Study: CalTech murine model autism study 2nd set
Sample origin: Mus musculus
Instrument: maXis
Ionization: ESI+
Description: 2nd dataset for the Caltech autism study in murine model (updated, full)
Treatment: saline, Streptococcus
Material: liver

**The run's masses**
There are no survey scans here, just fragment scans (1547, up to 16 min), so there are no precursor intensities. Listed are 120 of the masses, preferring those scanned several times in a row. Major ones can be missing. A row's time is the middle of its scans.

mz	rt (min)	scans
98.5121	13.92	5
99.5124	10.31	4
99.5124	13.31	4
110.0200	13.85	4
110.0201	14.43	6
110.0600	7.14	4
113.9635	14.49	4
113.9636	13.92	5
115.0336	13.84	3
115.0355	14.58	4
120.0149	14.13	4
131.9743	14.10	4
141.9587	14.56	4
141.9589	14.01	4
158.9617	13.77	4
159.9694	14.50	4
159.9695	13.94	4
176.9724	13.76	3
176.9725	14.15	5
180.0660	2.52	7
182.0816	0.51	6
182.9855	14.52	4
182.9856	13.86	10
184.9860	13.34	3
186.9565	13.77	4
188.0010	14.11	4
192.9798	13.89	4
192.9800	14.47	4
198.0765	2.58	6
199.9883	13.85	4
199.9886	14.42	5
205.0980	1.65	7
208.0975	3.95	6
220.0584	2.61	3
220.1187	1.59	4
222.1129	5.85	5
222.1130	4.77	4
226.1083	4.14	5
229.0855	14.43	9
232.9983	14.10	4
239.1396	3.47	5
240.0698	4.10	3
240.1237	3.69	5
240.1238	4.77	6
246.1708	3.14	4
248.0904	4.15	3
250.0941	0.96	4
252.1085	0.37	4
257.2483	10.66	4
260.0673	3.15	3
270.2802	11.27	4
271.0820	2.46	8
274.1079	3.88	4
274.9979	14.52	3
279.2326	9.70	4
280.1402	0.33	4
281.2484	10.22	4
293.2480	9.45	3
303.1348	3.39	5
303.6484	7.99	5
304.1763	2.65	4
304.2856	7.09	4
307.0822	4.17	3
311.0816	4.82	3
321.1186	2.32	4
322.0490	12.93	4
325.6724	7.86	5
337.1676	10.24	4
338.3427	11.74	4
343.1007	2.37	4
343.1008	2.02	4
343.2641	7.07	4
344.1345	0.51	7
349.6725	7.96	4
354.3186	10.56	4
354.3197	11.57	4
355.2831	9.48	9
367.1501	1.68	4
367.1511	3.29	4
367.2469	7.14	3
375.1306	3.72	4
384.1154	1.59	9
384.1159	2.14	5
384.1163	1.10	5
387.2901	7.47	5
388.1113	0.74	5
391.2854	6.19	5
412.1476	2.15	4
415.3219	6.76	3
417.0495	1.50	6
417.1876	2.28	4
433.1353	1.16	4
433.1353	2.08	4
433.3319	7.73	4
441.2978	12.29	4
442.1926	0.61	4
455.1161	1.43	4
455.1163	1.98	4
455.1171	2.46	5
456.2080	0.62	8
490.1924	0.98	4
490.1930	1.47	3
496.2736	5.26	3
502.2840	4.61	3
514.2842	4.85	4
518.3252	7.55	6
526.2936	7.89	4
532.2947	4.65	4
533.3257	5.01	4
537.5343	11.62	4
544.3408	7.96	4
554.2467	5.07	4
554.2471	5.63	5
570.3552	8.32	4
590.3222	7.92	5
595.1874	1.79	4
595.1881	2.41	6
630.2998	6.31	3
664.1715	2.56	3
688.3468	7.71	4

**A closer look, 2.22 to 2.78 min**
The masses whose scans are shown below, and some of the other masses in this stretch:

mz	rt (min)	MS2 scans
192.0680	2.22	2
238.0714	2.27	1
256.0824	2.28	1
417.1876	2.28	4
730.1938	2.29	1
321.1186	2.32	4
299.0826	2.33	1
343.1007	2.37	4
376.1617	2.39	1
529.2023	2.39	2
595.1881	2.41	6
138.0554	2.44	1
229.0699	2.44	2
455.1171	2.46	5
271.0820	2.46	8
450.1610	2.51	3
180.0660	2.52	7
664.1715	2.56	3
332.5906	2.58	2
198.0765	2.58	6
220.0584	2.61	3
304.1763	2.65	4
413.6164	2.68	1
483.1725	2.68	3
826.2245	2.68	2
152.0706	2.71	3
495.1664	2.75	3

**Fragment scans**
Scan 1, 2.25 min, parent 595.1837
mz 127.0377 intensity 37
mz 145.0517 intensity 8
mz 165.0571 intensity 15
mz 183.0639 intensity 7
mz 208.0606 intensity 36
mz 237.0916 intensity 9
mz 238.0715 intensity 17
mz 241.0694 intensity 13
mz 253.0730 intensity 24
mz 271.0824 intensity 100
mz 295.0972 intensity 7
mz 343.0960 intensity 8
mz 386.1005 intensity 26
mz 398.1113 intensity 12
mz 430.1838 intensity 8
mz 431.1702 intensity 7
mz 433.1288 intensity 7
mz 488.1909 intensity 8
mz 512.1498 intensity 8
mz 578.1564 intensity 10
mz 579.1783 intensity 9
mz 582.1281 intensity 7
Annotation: Tentative composition C24H35O17+. A better scan would help confirm this.

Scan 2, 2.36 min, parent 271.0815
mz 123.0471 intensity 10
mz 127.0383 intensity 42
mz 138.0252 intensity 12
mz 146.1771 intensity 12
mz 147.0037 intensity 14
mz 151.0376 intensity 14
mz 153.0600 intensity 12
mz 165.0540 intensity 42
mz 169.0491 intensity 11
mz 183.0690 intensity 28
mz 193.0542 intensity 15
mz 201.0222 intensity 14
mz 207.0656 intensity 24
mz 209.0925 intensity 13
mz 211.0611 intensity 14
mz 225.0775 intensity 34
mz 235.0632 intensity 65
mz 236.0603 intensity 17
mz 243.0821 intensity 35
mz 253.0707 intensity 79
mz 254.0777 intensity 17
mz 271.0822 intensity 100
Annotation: The ion is C12H15O7+. A better scan would help confirm this.

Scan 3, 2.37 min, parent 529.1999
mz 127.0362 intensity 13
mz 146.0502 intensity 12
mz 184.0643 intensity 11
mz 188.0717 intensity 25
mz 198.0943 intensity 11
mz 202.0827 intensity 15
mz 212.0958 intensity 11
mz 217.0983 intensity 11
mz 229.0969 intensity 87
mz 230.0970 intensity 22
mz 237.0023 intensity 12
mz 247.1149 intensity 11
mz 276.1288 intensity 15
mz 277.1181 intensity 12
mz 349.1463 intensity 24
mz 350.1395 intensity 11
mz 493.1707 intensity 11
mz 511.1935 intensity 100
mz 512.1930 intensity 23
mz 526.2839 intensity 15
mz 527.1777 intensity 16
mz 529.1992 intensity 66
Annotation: No annotation.

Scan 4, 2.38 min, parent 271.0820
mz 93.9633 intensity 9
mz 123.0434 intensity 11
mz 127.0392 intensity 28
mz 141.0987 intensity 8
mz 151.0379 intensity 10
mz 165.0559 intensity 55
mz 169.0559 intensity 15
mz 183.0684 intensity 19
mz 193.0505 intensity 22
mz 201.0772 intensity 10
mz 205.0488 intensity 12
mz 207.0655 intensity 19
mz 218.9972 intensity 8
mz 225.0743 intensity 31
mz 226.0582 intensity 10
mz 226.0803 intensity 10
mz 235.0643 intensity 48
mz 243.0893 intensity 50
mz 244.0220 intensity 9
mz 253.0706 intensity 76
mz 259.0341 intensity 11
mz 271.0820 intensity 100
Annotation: The ion is C12H15O7+.

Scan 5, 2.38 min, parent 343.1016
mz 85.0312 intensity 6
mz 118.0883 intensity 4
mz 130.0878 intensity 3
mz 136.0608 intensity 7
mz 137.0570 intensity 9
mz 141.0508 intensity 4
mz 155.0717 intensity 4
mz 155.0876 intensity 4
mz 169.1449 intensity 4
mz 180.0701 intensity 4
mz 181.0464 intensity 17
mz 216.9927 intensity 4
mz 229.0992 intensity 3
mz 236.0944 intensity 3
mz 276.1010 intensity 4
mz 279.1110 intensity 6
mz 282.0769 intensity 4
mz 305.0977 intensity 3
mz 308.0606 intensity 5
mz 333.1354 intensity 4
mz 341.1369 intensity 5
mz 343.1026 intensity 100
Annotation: Tentative composition C13H20NaO9+. This ion alone may not settle the call.

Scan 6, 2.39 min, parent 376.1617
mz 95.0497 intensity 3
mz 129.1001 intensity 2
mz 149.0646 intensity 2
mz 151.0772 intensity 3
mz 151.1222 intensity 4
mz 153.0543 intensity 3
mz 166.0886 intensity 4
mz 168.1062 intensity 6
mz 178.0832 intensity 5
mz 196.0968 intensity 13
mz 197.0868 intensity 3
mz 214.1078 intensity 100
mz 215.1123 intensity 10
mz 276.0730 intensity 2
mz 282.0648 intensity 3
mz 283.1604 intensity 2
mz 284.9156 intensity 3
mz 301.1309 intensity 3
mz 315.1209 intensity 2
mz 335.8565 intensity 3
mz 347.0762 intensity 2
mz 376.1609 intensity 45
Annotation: Losses from the precursor: C6H10O5 to 214.1078, C6H12O6 to 196.0968.

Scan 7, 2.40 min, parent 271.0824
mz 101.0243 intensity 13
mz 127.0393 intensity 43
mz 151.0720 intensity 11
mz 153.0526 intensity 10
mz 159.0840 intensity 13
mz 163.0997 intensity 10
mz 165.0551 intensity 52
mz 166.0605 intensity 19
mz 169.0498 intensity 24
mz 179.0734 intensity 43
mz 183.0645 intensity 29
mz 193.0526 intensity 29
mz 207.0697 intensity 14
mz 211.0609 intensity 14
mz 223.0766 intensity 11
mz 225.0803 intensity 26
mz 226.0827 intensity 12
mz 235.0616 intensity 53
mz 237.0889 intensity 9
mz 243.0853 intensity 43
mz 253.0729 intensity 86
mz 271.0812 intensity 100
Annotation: The ion is C12H15O7+. (p = 0.94).
Peak formulas, by exact mass: 101.0243 = C4H5O3+ loss of C8H10O4 | 127.0393 = C6H7O3+ loss of C6H8O4 | 165.0551 = C9H9O3+ loss of C3H6O4 | 169.0498 = C8H9O4+ loss of C4H6O3 | 183.0645 = C9H11O4+ loss of C3H4O3 | 211.0609 = C10H11O5+ loss of C2H4O2 | 235.0616 = C12H11O5+ loss of 2 H2O | 243.0853 = C11H15O6+ loss of CO | 253.0729 = C12H13O6+ loss of H2O | 271.0812 = C12H15O7+ (precursor)

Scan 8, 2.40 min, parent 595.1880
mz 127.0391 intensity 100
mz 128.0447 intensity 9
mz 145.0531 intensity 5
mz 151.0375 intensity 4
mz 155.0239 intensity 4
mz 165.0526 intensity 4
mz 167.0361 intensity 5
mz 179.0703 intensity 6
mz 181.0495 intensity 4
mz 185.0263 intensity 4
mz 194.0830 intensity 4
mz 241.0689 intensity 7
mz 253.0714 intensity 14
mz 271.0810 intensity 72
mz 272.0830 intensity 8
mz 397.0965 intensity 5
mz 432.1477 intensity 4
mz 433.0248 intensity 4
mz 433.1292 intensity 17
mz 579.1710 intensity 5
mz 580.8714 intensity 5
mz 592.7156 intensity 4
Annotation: Tentative composition C24H35O17+. A better scan would help confirm this. (p = 0.89).
Peak formulas, by exact mass: 127.0391 = C6H7O3+ | 179.0703 = C10H11O3+ | 181.0495 = C9H9O4+ | 253.0714 = C12H13O6+ | 271.0810 = C12H15O7+ | 397.0965 = C14H21O13+ loss of C10H14O4

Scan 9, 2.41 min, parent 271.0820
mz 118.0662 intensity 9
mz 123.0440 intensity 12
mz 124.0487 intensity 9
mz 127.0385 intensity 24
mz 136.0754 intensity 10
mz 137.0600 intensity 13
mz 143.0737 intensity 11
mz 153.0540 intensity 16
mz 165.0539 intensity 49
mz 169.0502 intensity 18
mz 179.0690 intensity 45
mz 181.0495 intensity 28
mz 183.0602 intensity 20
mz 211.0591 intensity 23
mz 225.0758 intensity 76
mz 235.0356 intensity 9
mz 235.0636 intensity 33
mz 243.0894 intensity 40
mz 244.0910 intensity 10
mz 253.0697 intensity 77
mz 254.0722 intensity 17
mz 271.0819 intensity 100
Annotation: The ion is C12H15O7+. (p = 0.99).
Peak formulas, by exact mass: 123.0440 = C7H7O2+ loss of C5H8O5 | 127.0385 = C6H7O3+ loss of C6H8O4 | 137.0600 = C8H9O2+ loss of C4H6O5 | 153.0540 = C8H9O3+ loss of C4H6O4 | 165.0539 = C9H9O3+ loss of C3H6O4 | 169.0502 = C8H9O4+ loss of C4H6O3 | 181.0495 = C9H9O4+ loss of C3H6O3 | 211.0591 = C10H11O5+ loss of C2H4O2 | 225.0758 = C11H13O5+ loss of CH2O2 | 253.0697 = C12H13O6+ loss of H2O | 271.0819 = C12H15O7+ (precursor)

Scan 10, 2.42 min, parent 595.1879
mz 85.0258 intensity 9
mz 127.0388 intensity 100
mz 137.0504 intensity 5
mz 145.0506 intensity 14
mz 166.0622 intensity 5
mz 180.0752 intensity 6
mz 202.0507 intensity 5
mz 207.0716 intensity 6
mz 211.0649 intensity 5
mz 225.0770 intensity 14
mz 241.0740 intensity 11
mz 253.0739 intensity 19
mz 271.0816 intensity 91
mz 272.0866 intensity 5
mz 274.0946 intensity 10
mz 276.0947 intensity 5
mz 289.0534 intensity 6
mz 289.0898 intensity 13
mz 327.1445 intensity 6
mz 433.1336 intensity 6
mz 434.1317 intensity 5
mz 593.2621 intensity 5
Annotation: The ion is C24H35O17+. (p = 0.90).
Peak formulas, by exact mass: 127.0388 = C6H7O3+ | 145.0506 = C6H9O4+ | 225.0770 = C11H13O5+ | 271.0816 = C12H15O7+ | 327.1445 = C16H23O7+ | 433.1336 = C18H25O12+ loss of C6H10O5

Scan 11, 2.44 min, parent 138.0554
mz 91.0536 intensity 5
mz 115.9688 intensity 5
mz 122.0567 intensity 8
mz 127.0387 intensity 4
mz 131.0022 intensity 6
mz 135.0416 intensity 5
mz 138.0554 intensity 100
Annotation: Tentative composition C7H8NO2+.

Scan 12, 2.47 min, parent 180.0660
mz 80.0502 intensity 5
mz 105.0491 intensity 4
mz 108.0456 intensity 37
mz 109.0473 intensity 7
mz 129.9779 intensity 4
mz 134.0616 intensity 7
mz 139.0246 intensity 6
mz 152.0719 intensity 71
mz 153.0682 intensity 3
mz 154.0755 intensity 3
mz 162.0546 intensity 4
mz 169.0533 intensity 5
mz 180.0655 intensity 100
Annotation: The ion is C9H10NO3+. (p = 1.00).
Ranked candidates for C9H9NO3 [M+H]+: 0.10 CC1C(=O)OCc2ccc(C=O)n21 | 0.90 none of these
Peak formulas, by exact mass: 80.0502 = C5H6N+ loss of C4H4O3 | 108.0456 = C6H6NO+ loss of C3H4O2 | 134.0616 = C8H8NO+ loss of CH2O2 | 152.0719 = C8H10NO2+ loss of CO | 162.0546 = C9H8NO2+ loss of H2O | 180.0655 = C9H10NO3+ (precursor)

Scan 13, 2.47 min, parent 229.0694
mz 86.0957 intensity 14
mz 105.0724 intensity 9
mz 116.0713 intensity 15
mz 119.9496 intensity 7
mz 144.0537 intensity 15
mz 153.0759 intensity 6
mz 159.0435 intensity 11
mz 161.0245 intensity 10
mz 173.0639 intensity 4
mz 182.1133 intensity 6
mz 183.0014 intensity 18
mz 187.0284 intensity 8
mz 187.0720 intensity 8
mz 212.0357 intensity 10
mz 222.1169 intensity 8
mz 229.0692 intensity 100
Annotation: Unassigned.

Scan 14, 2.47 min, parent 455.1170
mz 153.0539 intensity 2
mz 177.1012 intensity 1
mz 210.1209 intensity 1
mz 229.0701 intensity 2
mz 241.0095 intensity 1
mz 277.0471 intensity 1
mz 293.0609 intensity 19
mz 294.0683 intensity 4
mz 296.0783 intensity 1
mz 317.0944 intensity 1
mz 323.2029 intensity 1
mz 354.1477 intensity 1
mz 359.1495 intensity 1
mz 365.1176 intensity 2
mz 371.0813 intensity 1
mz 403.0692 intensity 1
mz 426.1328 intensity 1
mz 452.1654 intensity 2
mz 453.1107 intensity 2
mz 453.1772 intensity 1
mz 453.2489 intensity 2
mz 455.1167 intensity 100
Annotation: Tentative composition C18H24NaO12+.

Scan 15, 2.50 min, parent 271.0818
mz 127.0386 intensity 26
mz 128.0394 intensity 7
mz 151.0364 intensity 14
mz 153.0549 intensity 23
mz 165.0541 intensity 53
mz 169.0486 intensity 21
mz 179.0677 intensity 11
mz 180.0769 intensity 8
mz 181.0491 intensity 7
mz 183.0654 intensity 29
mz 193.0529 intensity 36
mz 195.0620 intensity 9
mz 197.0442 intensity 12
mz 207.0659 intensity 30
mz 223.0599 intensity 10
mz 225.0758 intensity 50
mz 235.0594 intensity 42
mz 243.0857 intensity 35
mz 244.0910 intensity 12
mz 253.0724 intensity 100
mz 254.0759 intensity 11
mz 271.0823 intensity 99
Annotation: The ion is C12H15O7+. (p = 1.00).
Peak formulas, by exact mass: 127.0386 = C6H7O3+ loss of C6H8O4 | 153.0549 = C8H9O3+ loss of C4H6O4 | 165.0541 = C9H9O3+ loss of C3H6O4 | 169.0486 = C8H9O4+ loss of C4H6O3 | 181.0491 = C9H9O4+ loss of C3H6O3 | 183.0654 = C9H11O4+ loss of C3H4O3 | 197.0442 = C9H9O5+ loss of C3H6O2 | 207.0659 = C11H11O4+ loss of CH2O2 + H2O | 223.0599 = C11H11O5+ loss of CH4O2 | 225.0758 = C11H13O5+ loss of CH2O2 | 235.0594 = C12H11O5+ loss of 2 H2O | 243.0857 = C11H15O6+ loss of CO | 253.0724 = C12H13O6+ loss of H2O | 271.0823 = C12H15O7+ (precursor)

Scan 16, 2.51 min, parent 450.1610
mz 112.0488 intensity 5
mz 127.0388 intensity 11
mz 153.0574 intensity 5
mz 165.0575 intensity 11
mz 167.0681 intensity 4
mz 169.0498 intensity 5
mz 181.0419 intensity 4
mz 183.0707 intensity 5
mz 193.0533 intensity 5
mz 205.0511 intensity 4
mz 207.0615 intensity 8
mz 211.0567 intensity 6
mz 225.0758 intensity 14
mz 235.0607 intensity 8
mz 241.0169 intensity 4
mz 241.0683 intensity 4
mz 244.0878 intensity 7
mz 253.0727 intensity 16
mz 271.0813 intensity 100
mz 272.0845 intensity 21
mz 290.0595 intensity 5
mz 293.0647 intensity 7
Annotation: C18H28NO12+; most likely C18H24O12 as [M+NH4]+. No structure assigned. (p = 0.94).
Peak formulas, by exact mass: 127.0388 = C6H7O3+ | 165.0575 = C12H7N+• | 169.0498 = C8H9O4+ | 205.0511 = C11H9O4+ | 225.0758 = C11H13O5+ | 235.0607 = C12H11O5+ | 253.0727 = C12H13O6+ loss of C6H15NO6 | 271.0813 = C12H15O7+ loss of C6H13NO5

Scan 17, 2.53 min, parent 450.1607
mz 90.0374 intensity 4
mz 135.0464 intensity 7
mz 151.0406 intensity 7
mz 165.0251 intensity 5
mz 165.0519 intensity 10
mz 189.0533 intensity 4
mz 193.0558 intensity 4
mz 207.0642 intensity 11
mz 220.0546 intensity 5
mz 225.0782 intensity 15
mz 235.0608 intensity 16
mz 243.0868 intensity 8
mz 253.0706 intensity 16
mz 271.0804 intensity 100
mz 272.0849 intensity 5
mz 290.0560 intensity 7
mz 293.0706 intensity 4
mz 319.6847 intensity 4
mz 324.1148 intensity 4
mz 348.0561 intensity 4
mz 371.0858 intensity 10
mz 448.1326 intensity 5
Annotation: C18H28NO12+; most likely C18H24O12 as [M+NH4]+. No structure assigned. A better scan would help confirm this. (p = 0.92).
Peak formulas, by exact mass: 207.0642 = C11H11O4+ | 225.0782 = C14H11NO2+• | 235.0608 = C12H11O5+ | 243.0868 = C11H15O6+ | 253.0706 = C12H13O6+ loss of C6H15NO6 | 271.0804 = C12H15O7+ loss of C6H13NO5 | 293.0706 = C7H17O12+ loss of C11H11N | 348.0561 = C12H14NO11+ loss of C6H14O

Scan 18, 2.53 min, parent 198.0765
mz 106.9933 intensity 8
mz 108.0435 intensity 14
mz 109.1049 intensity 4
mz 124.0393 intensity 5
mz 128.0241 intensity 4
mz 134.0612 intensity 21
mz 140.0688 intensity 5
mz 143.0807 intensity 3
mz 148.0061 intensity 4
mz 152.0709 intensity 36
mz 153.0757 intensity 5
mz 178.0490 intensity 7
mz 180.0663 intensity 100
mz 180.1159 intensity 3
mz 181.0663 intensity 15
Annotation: C9H12NO4+; most likely C9H11NO4 as [M+H]+. No structure assigned. (p = 0.94).
Ranked candidates for C9H11NO4 [M+H]+: 0.07 2-[2-formyl-5-(hydroxymethyl)pyrrol-1-yl]propanoic acid, CC(C(=O)O)n1c(C=O)ccc1CO (in silico) | 0.04 alapyridaine, CC(C(=O)[O-])[n+]1cc(O)ccc1CO | 0.89 none of these
Peak formulas, by exact mass: 108.0435 = C6H6NO+ loss of C3H6O3 | 124.0393 = C6H6NO2+ loss of C3H6O2 | 134.0612 = C8H8NO+ loss of CH2O2 + H2O | 152.0709 = C8H10NO2+ loss of CH2O2 | 180.0663 = C9H10NO3+ loss of H2O

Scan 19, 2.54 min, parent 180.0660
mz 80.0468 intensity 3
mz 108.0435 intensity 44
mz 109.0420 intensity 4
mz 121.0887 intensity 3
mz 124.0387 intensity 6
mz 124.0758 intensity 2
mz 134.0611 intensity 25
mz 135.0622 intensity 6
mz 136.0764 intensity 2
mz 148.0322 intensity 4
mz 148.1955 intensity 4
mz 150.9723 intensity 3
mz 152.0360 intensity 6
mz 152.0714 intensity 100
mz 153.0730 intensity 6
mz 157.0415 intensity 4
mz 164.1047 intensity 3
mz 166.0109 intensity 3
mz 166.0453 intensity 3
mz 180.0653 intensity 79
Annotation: Appears at about the same time as scan 18, and together they fit one molecule, C9H11NO4, as [M+H]+ there and [M+H-H2O]+ here. The ion is then C9H10NO3+.
Ranked candidates for C9H9NO3 [M+H]+: 0.10 CC1C(=O)OCc2ccc(C=O)n21 | 0.90 none of these
Peak formulas, by exact mass: 108.0435 = C6H6NO+ loss of C3H4O2 | 124.0387 = C6H6NO2+ loss of C3H4O | 134.0611 = C8H8NO+ loss of CH2O2 | 152.0714 = C8H10NO2+ loss of CO | 180.0653 = C9H10NO3+ (precursor)

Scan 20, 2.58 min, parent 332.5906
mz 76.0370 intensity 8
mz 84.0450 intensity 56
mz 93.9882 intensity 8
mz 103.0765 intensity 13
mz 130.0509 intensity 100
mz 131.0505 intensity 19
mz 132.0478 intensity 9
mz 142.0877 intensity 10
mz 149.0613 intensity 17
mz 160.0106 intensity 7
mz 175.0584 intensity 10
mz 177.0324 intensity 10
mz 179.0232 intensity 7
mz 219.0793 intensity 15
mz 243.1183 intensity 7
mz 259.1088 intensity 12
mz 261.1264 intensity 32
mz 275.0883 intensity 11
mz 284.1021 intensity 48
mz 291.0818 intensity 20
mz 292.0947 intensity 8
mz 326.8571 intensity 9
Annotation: By mass alone: 130.0509 C5H8NO3+, 103.0765 C5H11O2+, 84.0450 C4H6NO+. Commonly read as 84.0450 (glutamate or glutamine fragment), though other structures fit.

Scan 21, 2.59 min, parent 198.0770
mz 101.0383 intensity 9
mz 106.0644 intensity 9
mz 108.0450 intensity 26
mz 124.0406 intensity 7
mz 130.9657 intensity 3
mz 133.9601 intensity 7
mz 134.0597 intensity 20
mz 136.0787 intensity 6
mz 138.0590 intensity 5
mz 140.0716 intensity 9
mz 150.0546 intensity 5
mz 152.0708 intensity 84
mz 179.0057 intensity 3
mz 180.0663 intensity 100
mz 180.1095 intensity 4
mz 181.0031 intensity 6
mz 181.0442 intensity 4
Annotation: C9H12NO4+; most likely C9H11NO4 as [M+H]+. No structure assigned. (p = 0.93).
Ranked candidates for C9H11NO4 [M+H]+: 0.07 2-[2-formyl-5-(hydroxymethyl)pyrrol-1-yl]propanoic acid, CC(C(=O)O)n1c(C=O)ccc1CO (in silico) | 0.04 alapyridaine, CC(C(=O)[O-])[n+]1cc(O)ccc1CO | 0.89 none of these
Peak formulas, by exact mass: 101.0383 = C8H5+ | 106.0644 = C7H8N+ loss of C2H4O4 | 108.0450 = C6H6NO+ loss of C3H6O3 | 124.0406 = C6H6NO2+ loss of C3H6O2 | 134.0597 = C8H8NO+ loss of CH2O2 + H2O | 140.0716 = C7H10NO2+ loss of C2H2O2 | 150.0546 = C8H8NO2+ loss of CH4O2 | 152.0708 = C8H10NO2+ loss of CH2O2 | 180.0663 = C9H10NO3+ loss of H2O

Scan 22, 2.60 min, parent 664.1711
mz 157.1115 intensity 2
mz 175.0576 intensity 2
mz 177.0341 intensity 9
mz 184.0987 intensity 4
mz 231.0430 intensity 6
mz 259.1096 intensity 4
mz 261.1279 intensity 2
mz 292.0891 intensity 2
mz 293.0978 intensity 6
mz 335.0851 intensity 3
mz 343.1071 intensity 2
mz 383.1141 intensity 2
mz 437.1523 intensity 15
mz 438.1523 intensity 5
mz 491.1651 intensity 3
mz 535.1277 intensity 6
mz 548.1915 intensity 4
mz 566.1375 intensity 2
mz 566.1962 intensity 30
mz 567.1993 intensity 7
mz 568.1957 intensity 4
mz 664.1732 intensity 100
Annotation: Losses from the precursor: H3PO4 to 566.1962, C5H7NO3 to 535.1277.

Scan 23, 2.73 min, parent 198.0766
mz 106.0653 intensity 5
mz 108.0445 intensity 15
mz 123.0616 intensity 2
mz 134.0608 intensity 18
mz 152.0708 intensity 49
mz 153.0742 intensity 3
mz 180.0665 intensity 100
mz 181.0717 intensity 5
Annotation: C9H12NO4+; most likely C9H11NO4 as [M+H]+. No structure assigned. (p = 0.96).
Ranked candidates for C9H11NO4 [M+H]+: 0.07 2-[2-formyl-5-(hydroxymethyl)pyrrol-1-yl]propanoic acid, CC(C(=O)O)n1c(C=O)ccc1CO (in silico) | 0.04 alapyridaine, CC(C(=O)[O-])[n+]1cc(O)ccc1CO | 0.89 none of these
Peak formulas, by exact mass: 106.0653 = C7H8N+ loss of C2H4O4 | 108.0445 = C6H6NO+ loss of C3H6O3 | 134.0608 = C8H8NO+ loss of CH2O2 + H2O | 152.0708 = C8H10NO2+ loss of CH2O2 | 180.0665 = C9H10NO3+ loss of H2O

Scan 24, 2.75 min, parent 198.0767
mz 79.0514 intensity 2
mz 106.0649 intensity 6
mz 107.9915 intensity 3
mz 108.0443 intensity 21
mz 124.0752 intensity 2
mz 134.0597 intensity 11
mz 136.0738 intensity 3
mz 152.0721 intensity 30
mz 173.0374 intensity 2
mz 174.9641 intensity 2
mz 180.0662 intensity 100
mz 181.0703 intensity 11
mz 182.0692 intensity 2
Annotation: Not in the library, but it fragments like DIBOA (O=C1C(O)Oc2ccccc2N1O) offset by +16.0313 = +CH4. Ion C9H12NO4+, neutral C9H11NO4. The formula is firmer than the structure.
Peak formulas, by exact mass: 106.0649 = C7H8N+ loss of C2H4O4 | 108.0443 = C6H6NO+ loss of C3H6O3 | 124.0752 = C7H10NO+ loss of C2H2O3 | 134.0597 = C8H8NO+ loss of CH2O2 + H2O | 152.0721 = C8H10NO2+ loss of CH2O2 | 180.0662 = C9H10NO3+ loss of H2O

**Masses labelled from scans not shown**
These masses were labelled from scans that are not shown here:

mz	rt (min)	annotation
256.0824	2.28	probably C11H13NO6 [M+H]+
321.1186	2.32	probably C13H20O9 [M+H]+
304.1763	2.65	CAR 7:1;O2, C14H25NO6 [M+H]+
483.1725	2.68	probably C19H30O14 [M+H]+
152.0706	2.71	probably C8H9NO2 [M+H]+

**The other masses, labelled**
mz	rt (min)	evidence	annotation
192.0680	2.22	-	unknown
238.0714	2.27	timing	probably [M+H-H2O]+ of the molecule that gives 256.0824 (C11H13NO6)
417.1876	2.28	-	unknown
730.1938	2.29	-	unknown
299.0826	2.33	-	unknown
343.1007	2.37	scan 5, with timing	probably [M+Na]+ of the molecule that gives 321.1186 (C13H20O9)
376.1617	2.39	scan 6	unknown
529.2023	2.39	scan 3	unknown
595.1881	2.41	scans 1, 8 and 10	tentatively C24H35O17+
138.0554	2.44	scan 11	tentatively C7H8NO2+
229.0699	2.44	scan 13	unknown
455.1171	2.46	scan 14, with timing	probably [M+Na]+ of the molecule that gives 450.1610 (C18H24O12)
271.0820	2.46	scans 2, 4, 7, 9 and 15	probably C12H15O7+
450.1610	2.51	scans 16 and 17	probably C18H24O12 [M+NH4]+
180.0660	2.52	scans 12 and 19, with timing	probably [M+H-H2O]+ of the molecule that gives 198.0765 (C9H11NO4)
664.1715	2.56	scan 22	unknown
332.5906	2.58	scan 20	unknown
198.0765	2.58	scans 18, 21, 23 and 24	probably C9H11NO4 [M+H]+
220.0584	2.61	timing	probably [M+Na]+ of the molecule that gives 198.0765 (C9H11NO4)
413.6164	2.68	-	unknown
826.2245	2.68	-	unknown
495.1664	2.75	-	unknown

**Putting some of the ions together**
- At 2.28 min, 2 masses probably come from one molecule, C11H13NO6: 256.0824 [M+H]+ and 238.0714 [M+H-H2O]+.
- At 2.32 min, 2 masses probably come from one molecule, C13H20O9: 321.1186 [M+H]+ and 343.1007 [M+Na]+.
- At 2.51 min, 2 masses probably come from one molecule, C18H24O12: 450.1610 [M+NH4]+ and 455.1171 [M+Na]+.
- At 2.58 min, 3 masses probably come from one molecule, C9H11NO4: 198.0765 [M+H]+, 220.0584 [M+Na]+ and 180.0660 [M+H-H2O]+.